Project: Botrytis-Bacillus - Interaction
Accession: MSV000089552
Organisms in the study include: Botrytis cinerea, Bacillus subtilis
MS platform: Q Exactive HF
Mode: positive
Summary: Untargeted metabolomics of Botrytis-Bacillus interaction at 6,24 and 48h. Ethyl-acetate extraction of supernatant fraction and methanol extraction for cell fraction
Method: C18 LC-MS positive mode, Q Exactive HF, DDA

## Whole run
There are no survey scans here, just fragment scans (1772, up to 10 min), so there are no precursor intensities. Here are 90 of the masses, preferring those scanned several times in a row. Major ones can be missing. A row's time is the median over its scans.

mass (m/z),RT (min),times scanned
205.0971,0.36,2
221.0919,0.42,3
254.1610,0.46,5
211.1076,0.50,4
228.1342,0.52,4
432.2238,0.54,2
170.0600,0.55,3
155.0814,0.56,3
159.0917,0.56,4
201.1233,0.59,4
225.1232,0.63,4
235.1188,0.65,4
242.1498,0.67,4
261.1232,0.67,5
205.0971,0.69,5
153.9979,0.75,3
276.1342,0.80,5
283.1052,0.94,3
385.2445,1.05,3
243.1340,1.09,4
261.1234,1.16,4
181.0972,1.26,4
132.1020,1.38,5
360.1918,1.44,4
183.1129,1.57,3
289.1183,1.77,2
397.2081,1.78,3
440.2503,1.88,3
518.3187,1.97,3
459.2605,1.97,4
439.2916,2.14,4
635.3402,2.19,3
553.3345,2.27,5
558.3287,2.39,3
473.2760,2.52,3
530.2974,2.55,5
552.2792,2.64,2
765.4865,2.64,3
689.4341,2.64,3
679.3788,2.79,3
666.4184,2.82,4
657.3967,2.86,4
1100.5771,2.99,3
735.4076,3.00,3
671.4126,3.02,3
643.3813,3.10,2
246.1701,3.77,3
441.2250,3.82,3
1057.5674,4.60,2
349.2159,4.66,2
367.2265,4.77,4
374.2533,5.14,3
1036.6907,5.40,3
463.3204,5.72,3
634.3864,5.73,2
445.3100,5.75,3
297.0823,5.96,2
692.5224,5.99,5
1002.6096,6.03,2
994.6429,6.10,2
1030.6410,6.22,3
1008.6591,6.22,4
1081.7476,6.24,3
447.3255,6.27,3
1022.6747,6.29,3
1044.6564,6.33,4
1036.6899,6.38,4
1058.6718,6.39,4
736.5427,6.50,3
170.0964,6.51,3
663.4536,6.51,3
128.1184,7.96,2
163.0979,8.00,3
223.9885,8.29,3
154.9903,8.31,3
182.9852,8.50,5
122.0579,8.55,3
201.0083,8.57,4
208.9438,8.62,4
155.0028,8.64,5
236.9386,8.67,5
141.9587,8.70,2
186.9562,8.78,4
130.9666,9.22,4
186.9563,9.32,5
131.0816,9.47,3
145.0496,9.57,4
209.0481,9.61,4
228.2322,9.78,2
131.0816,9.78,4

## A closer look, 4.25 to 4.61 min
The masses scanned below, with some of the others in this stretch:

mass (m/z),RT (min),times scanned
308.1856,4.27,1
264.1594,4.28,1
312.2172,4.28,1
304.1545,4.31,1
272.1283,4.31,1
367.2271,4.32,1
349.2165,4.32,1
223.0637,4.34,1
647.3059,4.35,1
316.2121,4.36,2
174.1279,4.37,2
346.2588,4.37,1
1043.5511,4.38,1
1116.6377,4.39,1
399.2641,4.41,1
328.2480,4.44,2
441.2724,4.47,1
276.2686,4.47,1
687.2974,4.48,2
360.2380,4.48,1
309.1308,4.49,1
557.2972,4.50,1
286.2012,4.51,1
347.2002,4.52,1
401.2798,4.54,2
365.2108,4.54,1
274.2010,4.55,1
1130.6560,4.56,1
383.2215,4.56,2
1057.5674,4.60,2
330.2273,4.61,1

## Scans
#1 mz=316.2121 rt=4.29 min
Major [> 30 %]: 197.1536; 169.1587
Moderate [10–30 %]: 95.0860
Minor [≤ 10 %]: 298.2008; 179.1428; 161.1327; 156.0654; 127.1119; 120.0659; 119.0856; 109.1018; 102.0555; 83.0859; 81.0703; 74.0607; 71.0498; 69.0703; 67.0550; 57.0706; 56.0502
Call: Ion formula C16H30NO5+; adduct and structure open. Confidence 1.00. Class: Carboxylic acids and derivatives.
Annotated peaks: 298.2008 C16H28NO4+ (H2O lost); 197.1536 C12H21O2+; 169.1587 C11H21O+; 161.1327 C12H17+; 127.1119 C8H15O+; 120.0659 C4H10NO3+; 109.1018 C8H13+; 102.0555 C4H8NO2+; 95.0860 C7H11+; 81.0703 C6H9+; 74.0607 C3H8NO+; 71.0498 C4H7O+; 57.0706 C4H9+

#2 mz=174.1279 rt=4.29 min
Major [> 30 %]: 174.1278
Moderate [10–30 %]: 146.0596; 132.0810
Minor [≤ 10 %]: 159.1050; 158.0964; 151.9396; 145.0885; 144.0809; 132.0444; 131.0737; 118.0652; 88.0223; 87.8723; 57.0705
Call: Likely 2,2,4-Trimethyl-1,2-dihydroquinoline, CC1=CC(C)(C)Nc2ccccc21 (C12H15N, [M+H]+). Confidence 0.74.
Annotated peaks: 174.1278 precursor; 159.1050 C11H13N+•; 158.0964 C11H12N+ (CH4 lost); 145.0885 C10H11N+•; 144.0809 C10H10N+ (C2H6 lost); 132.0810 C9H10N+ (C3H6 lost); 118.0652 C8H8N+ (C4H8 lost); 57.0705 C4H9+
Structure candidates for C12H15N [M+H]+, most likely first: 74% 2,2,4-Trimethyl-1,2-dihydroquinoline, CC1=CC(C)(C)Nc2ccccc21; 26% other

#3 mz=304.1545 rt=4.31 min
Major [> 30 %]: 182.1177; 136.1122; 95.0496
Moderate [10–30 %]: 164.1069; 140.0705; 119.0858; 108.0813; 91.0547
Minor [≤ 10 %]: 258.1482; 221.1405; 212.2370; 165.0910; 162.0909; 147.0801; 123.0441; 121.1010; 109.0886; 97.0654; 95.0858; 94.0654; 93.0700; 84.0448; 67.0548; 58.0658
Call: Ion formula C17H22NO4+; adduct and structure open. Confidence 1.00.
Annotated peaks: 182.1177 C10H16NO2+; 164.1069 C10H14NO+; 147.0801 C10H11O+; 140.0705 C7H10NO2+; 136.1122 C9H14N+; 123.0441 C7H7O2+; 121.1010 C9H13+; 119.0858 C9H11+; 108.0813 C7H10N+; 95.0496 C6H7O+; 94.0654 C6H8N+; 93.0700 C7H9+; 91.0547 C7H7+; 84.0448 C4H6NO+; 58.0658 C3H8N+

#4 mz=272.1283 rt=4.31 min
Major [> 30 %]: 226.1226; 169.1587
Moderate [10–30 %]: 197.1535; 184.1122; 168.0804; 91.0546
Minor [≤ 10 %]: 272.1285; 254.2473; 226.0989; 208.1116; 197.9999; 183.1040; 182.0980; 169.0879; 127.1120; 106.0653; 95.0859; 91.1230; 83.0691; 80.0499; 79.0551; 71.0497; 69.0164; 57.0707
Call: C16H18NO3+; most likely C16H17NO3 as [M+H]+. No structure assigned. Confidence 0.96.
Annotated peaks: 272.1285 precursor; 226.1226 C15H16NO+ (CH2O2 lost); 208.1116 C15H14N+ (CH2O2 + H2O lost); 184.1122 C13H14N+ (C3H4O3 lost); 168.0804 C12H10N+; 106.0653 C7H8N+; 95.0859 C7H11+; 91.0546 C7H7+; 80.0499 C5H6N+; 79.0551 C6H7+; 71.0497 C4H7O+; 57.0707 C4H9+

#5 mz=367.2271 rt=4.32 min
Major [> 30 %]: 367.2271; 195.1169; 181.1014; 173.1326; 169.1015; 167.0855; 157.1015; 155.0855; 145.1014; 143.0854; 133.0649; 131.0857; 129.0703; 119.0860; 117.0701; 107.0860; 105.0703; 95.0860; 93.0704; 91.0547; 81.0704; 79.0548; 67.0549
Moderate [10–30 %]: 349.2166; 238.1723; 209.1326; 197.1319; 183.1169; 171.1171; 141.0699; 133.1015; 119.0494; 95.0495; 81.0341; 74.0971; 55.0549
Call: Ion formula C24H31O3+; adduct and structure open. Confidence 1.00.
Annotated peaks: 367.2271 precursor; 349.2166 C24H29O2+ (H2O lost); 238.1723 C18H22+•; 209.1326 C16H17+; 197.1319 C15H17+; 195.1169 C15H15+; 183.1169 C14H15+; 181.1014 C14H13+; 173.1326 C13H17+; 171.1171 C13H15+; 169.1015 C13H13+; 167.0855 C13H11+; 157.1015 C12H13+; 155.0855 C12H11+; 145.1014 C11H13+; 143.0854 C11H11+; 141.0699 C11H9+; 133.1015 C10H13+; 133.0649 C9H9O+; 131.0857 C10H11+; 129.0703 C10H9+; 119.0860 C9H11+; 119.0494 C8H7O+; 117.0701 C9H9+; 107.0860 C8H11+; 105.0703 C8H9+; 95.0860 C7H11+; 95.0495 C6H7O+; 93.0704 C7H9+; 91.0547 C7H7+; 81.0704 C6H9+; 81.0341 C5H5O+; 79.0548 C6H7+; 67.0549 C5H7+; 55.0549 C4H7+

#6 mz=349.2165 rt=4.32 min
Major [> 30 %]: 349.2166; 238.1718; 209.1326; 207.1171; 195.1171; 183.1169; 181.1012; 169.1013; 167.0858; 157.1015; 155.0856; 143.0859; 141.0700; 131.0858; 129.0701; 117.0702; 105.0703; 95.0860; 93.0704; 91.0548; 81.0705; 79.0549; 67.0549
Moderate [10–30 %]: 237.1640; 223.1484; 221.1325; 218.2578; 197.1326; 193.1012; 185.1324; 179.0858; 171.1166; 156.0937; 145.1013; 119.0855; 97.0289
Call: Ion formula C24H29O2+; adduct and structure open. Confidence 0.99.
Annotated peaks: 349.2166 precursor; 238.1718 C18H22+•; 237.1640 C18H21+; 223.1484 C17H19+; 221.1325 C17H17+; 209.1326 C16H17+; 207.1171 C16H15+; 197.1326 C15H17+; 195.1171 C15H15+; 193.1012 C15H13+; 185.1324 C14H17+; 183.1169 C14H15+; 181.1012 C14H13+; 179.0858 C14H11+; 171.1166 C13H15+; 169.1013 C13H13+; 167.0858 C13H11+; 157.1015 C12H13+; 156.0937 C12H12+•; 155.0856 C12H11+; 145.1013 C11H13+; 143.0859 C11H11+; 141.0700 C11H9+; 131.0858 C10H11+; 129.0701 C10H9+; 119.0855 C9H11+; 117.0702 C9H9+; 105.0703 C8H9+; 97.0289 C5H5O2+; 95.0860 C7H11+; 93.0704 C7H9+; 91.0548 C7H7+; 81.0705 C6H9+; 79.0549 C6H7+; 67.0549 C5H7+

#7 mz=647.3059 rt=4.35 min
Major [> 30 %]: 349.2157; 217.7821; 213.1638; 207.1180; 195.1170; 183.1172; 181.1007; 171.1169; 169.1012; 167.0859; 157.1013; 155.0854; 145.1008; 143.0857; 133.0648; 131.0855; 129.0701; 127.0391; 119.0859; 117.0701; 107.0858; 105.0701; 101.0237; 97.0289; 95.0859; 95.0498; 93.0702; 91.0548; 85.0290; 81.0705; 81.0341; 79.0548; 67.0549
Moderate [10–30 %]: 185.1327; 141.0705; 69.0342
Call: Ion formula C34H47O12+; adduct and structure open. Confidence 0.96.
Annotated peaks: 349.2157 C24H29O2+; 213.1638 C16H21+; 207.1180 C16H15+; 195.1170 C15H15+; 185.1327 C14H17+; 183.1172 C14H15+; 181.1007 C14H13+; 171.1169 C13H15+; 169.1012 C13H13+; 167.0859 C13H11+; 157.1013 C12H13+; 155.0854 C12H11+; 145.1008 C11H13+; 143.0857 C11H11+; 141.0705 C11H9+; 133.0648 C9H9O+; 131.0855 C10H11+; 129.0701 C10H9+; 127.0391 C6H7O3+; 119.0859 C9H11+; 117.0701 C9H9+; 107.0858 C8H11+; 105.0701 C8H9+; 101.0237 C4H5O3+; 97.0289 C5H5O2+; 95.0859 C7H11+; 95.0498 C6H7O+; 93.0702 C7H9+; 91.0548 C7H7+; 85.0290 C4H5O2+; 81.0705 C6H9+; 81.0341 C5H5O+; 79.0548 C6H7+; 69.0342 C4H5O+; 67.0549 C5H7+

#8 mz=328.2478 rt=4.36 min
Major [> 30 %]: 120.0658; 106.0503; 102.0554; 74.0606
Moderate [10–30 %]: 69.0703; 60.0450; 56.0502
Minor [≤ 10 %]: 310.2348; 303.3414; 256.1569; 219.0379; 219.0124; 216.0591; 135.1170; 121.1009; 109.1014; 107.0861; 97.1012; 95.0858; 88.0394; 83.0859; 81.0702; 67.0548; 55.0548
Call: C18H34NO4+; most likely C18H33NO4 as [M+H]+. No structure assigned. Confidence 0.96. Class: Carboxylic acids and derivatives.
Annotated peaks: 121.1009 C9H13+; 120.0658 C4H10NO3+; 109.1014 C8H13+; 106.0503 C3H8NO3+; 102.0554 C4H8NO2+; 97.1012 C7H13+; 95.0858 C7H11+; 88.0394 C3H6NO2+; 83.0859 C6H11+; 81.0702 C6H9+; 74.0606 C3H8NO+; 69.0703 C5H9+; 67.0548 C5H7+; 60.0450 C2H6NO+; 56.0502 C3H6N+; 55.0548 C4H7+

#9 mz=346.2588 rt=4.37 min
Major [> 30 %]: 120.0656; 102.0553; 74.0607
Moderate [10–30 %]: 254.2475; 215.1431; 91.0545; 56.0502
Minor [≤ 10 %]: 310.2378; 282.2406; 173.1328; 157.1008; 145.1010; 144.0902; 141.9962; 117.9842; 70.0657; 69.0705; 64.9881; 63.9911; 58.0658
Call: C18H36NO5+; most likely C18H35NO5 as [M+H]+. No structure assigned. Confidence 0.97. Class: Carboxylic acids and derivatives.
Annotated peaks: 310.2378 C18H32NO3+ (2 H2O lost); 254.2475 C16H32NO+ (C2H4O4 lost); 215.1431 C15H19O+; 173.1328 C13H17+; 157.1008 C12H13+; 145.1010 C11H13+; 120.0656 C4H10NO3+; 102.0553 C4H8NO2+; 91.0545 C7H7+; 74.0607 C3H8NO+; 70.0657 C4H8N+; 69.0705 C5H9+; 58.0658 C3H8N+; 56.0502 C3H6N+

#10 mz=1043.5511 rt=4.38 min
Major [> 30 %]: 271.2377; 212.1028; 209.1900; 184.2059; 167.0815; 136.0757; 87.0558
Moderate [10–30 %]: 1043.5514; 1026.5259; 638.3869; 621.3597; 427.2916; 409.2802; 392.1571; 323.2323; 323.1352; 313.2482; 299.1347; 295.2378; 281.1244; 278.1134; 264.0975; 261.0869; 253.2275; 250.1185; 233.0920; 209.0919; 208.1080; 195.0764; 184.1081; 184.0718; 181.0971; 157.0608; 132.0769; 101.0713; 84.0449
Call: Ion formula C48H75N12O14+; adduct and structure open. Confidence 0.99. Class: Peptidomimetics.
Annotated peaks: 1043.5514 precursor; 1026.5259 C48H72N11O14+ (NH3 lost); 313.2482 C17H33N2O3+; 295.2378 C17H31N2O2+; 278.1134 C13H16N3O4+; 271.2377 C15H31N2O2+; 264.0975 C12H14N3O4+; 261.0869 C13H13N2O4+; 253.2275 C15H29N2O+; 250.1185 C12H16N3O3+; 233.0920 C12H13N2O3+; 212.1028 C9H14N3O3+; 209.1900 C14H25O+; 209.0919 C10H13N2O3+; 208.1080 C10H14N3O2+; 195.0764 C9H11N2O3+; 184.2059 C12H26N+; 184.1081 C8H14N3O2+; 184.0718 C7H10N3O3+; 181.0971 C9H13N2O2+; 167.0815 C8H11N2O2+; 157.0608 C6H9N2O3+; 136.0757 C8H10NO+; 132.0769 C4H10N3O2+; 101.0713 C4H9N2O+; 87.0558 C3H7N2O+; 84.0449 C4H6NO+

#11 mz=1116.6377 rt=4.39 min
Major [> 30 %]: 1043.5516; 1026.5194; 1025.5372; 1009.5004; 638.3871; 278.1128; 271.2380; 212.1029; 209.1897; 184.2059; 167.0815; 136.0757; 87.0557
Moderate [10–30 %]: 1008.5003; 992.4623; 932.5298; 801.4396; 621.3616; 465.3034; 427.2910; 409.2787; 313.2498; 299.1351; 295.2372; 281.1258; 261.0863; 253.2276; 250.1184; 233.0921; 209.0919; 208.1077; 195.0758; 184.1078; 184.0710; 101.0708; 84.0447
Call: Low-mass fragments fit 167.0815 C8H11N2O2+, 136.0757 C8H10NO+, 101.0708 C4H9N2O+, 87.0557 C3H7N2O+, 84.0447 C4H6NO+. Possible markers: 136.0757 (tyrosine immonium), 84.0447 (glutamate or glutamine fragment). No confident formula. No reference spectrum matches.

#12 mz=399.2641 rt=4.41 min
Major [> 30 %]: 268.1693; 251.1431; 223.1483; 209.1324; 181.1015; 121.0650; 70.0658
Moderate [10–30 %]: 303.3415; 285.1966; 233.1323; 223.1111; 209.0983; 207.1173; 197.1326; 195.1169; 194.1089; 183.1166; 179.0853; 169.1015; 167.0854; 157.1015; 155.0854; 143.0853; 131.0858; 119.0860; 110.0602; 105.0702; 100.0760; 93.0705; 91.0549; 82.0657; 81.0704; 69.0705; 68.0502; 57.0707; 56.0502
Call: Best formula C24H34N2O3 as [M+H]+; not identified further.
Annotated peaks: 285.1966 C18H25N2O+; 268.1693 C18H22NO+; 251.1431 C18H19O+; 223.1483 C17H19+; 209.1324 C16H17+; 207.1173 C16H15+; 197.1326 C15H17+; 195.1169 C15H15+; 194.1089 C15H14+•; 183.1166 C14H15+; 181.1015 C14H13+; 179.0853 C14H11+; 169.1015 C13H13+; 167.0854 C13H11+; 157.1015 C12H13+; 155.0854 C12H11+; 143.0853 C11H11+; 131.0858 C10H11+; 121.0650 C8H9O+; 119.0860 C9H11+; 110.0602 C6H8NO+; 105.0702 C8H9+; 100.0760 C5H10NO+; 93.0705 C7H9+; 91.0549 C7H7+; 82.0657 C5H8N+; 81.0704 C6H9+; 70.0658 C4H8N+; 69.0705 C5H9+; 68.0502 C4H6N+; 57.0707 C4H9+; 56.0502 C3H6N+

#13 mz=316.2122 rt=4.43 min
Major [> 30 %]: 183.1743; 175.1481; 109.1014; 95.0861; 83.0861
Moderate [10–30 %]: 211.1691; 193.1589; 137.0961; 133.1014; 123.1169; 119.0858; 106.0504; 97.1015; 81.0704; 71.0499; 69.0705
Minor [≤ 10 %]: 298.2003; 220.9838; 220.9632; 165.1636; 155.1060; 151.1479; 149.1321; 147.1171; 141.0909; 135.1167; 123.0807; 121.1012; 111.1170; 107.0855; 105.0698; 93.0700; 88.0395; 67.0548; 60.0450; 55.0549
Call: C16H30NO5+; most likely C16H29NO5 as [M+H]+. No structure assigned. Confidence 0.95. Class: Carboxylic acids and derivatives.
Annotated peaks: 211.1691 C13H23O2+; 193.1589 C13H21O+; 183.1743 C12H23O+; 175.1481 C13H19+; 165.1636 C12H21+; 155.1060 C9H15O2+; 151.1479 C11H19+; 149.1321 C11H17+; 147.1171 C11H15+; 141.0909 C8H13O2+; 137.0961 C9H13O+; 135.1167 C10H15+; 133.1014 C10H13+; 123.1169 C9H15+; 123.0807 C8H11O+; 121.1012 C9H13+; 119.0858 C9H11+; 111.1170 C8H15+; 109.1014 C8H13+; 107.0855 C8H11+; 106.0504 C3H8NO3+; 105.0698 C8H9+; 97.1015 C7H13+; 95.0861 C7H11+; 93.0700 C7H9+; 88.0395 C3H6NO2+; 83.0861 C6H11+; 81.0704 C6H9+; 71.0499 C4H7O+; 69.0705 C5H9+; 67.0548 C5H7+; 60.0450 C2H6NO+; 55.0549 C4H7+

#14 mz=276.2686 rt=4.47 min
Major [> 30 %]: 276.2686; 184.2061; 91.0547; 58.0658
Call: [M]+ of C19H34N; probably Benzyl-dimethyl-decylammonium, CCCCCCCCCC[N+](C)(C)Cc1ccccc1 or a near isomer. Confidence 0.76. Class: Benzene and substituted derivatives.
Annotated peaks: 276.2686 precursor; 184.2061 C12H26N+ (C7H8 lost); 91.0547 C7H7+; 58.0658 C3H8N+

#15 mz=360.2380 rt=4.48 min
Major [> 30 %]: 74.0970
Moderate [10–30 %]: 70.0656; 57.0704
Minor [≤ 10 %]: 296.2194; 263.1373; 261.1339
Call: Ion formula C18H34NO6+; adduct and structure open. Confidence 0.93.
Annotated peaks: 74.0970 C4H12N+; 70.0656 C4H8N+; 57.0704 C4H9+

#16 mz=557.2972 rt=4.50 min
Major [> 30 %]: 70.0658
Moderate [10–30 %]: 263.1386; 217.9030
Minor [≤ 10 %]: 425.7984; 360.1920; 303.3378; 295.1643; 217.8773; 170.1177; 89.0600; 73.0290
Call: C29H41N4O7+; most likely C29H40N4O7 as [M+H]+. No structure assigned. Confidence 0.95. Class: Polypeptides.
Annotated peaks: 360.1920 C19H26N3O4+; 263.1386 C14H19N2O3+; 70.0658 C4H8N+

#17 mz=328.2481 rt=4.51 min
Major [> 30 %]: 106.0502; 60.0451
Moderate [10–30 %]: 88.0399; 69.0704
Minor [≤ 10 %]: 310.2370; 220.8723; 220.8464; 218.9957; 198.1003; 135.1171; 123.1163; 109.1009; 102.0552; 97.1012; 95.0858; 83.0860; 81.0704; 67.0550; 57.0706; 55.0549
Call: C18H34NO4+; most likely C18H33NO4 as [M+H]+. No structure assigned. Confidence 0.90. Class: Carboxylic acids and derivatives.
Annotated peaks: 135.1171 C10H15+; 109.1009 C8H13+; 106.0502 C3H8NO3+; 102.0552 C4H8NO2+; 95.0858 C7H11+; 88.0399 C3H6NO2+; 83.0860 C6H11+; 81.0704 C6H9+; 69.0704 C5H9+; 67.0550 C5H7+; 60.0451 C2H6NO+

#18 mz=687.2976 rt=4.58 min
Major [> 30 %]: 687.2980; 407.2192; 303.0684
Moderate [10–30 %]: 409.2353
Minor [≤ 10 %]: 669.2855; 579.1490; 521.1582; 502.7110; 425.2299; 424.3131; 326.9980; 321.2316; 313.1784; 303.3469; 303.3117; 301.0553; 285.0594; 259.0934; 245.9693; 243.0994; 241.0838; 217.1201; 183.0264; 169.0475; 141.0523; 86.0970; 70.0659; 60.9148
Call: C34H48NaO13+; most likely C34H48O13 as [M+Na]+. No structure assigned. Confidence 0.97.
Annotated peaks: 687.2980 precursor; 425.2299 C24H34NaO5+; 409.2353 C24H34NaO4+; 407.2192 C24H32NaO4+; 326.9980 C12H7O11+; 313.1784 C18H26NaO3+; 303.0684 C10H16NaO9+; 301.0553 C12H13O9+; 285.0594 C10H14NaO8+; 243.0994 C13H16NaO3+; 241.0838 C13H14NaO3+; 217.1201 C12H18NaO2+; 183.0264 C6H8NaO5+; 169.0475 C6H10NaO4+; 141.0523 C5H10NaO3+
Structure candidates for C34H48O13 [M+Na]+, most likely first: 13% CC1CCCC=CCCC(=O)CC(O)CC=CC=CC(OC2OC(COC(=O)CCC(=O)O)C(O)C(O)C2O)CC=CC=CC(=O)O1; 7% Macrolactin W, CC1CCCC=CC=CC(O)CC(O)CC=CC=CC(OC(=O)CCC(=O)OC2OC(CO)C(O)C(O)C2O)CC=CC=CC(=O)O1; 80% other

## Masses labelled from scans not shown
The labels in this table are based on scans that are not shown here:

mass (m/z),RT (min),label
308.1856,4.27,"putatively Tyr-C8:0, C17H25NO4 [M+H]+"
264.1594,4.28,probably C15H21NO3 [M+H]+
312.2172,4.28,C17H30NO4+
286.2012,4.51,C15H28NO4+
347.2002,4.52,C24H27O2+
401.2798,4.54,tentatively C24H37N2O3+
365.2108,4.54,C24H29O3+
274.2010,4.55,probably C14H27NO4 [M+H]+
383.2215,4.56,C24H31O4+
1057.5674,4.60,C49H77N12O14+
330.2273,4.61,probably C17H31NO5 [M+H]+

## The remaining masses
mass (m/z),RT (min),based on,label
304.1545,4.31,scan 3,C17H22NO4+
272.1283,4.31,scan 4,probably C16H17NO3 [M+H]+
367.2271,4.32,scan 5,C24H31O3+
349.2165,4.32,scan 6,C24H29O2+
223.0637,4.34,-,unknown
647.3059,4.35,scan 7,C34H47O12+
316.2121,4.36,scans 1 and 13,probably C16H29NO5 [M+H]+
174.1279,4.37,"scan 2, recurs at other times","likely 2,2,4-Trimethyl-1,2-dihydroquinoline, C12H15N [M+H]+, usually a lab contaminant (perhaps background, or a peak's tail)"
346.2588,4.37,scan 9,probably C18H35NO5 [M+H]+
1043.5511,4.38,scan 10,C48H75N12O14+
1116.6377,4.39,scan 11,unknown
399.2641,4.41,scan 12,probably C24H34N2O3 [M+H]+
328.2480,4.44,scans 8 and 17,probably C18H33NO4 [M+H]+
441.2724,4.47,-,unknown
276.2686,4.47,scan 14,"likely Benzyl-dimethyl-decylammonium or an isomer, C19H34N [M]+, usually a lab contaminant"
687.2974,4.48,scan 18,probably C34H48O13 [M+Na]+
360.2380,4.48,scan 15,C18H34NO6+
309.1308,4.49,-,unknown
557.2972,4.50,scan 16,probably C29H40N4O7 [M+H]+
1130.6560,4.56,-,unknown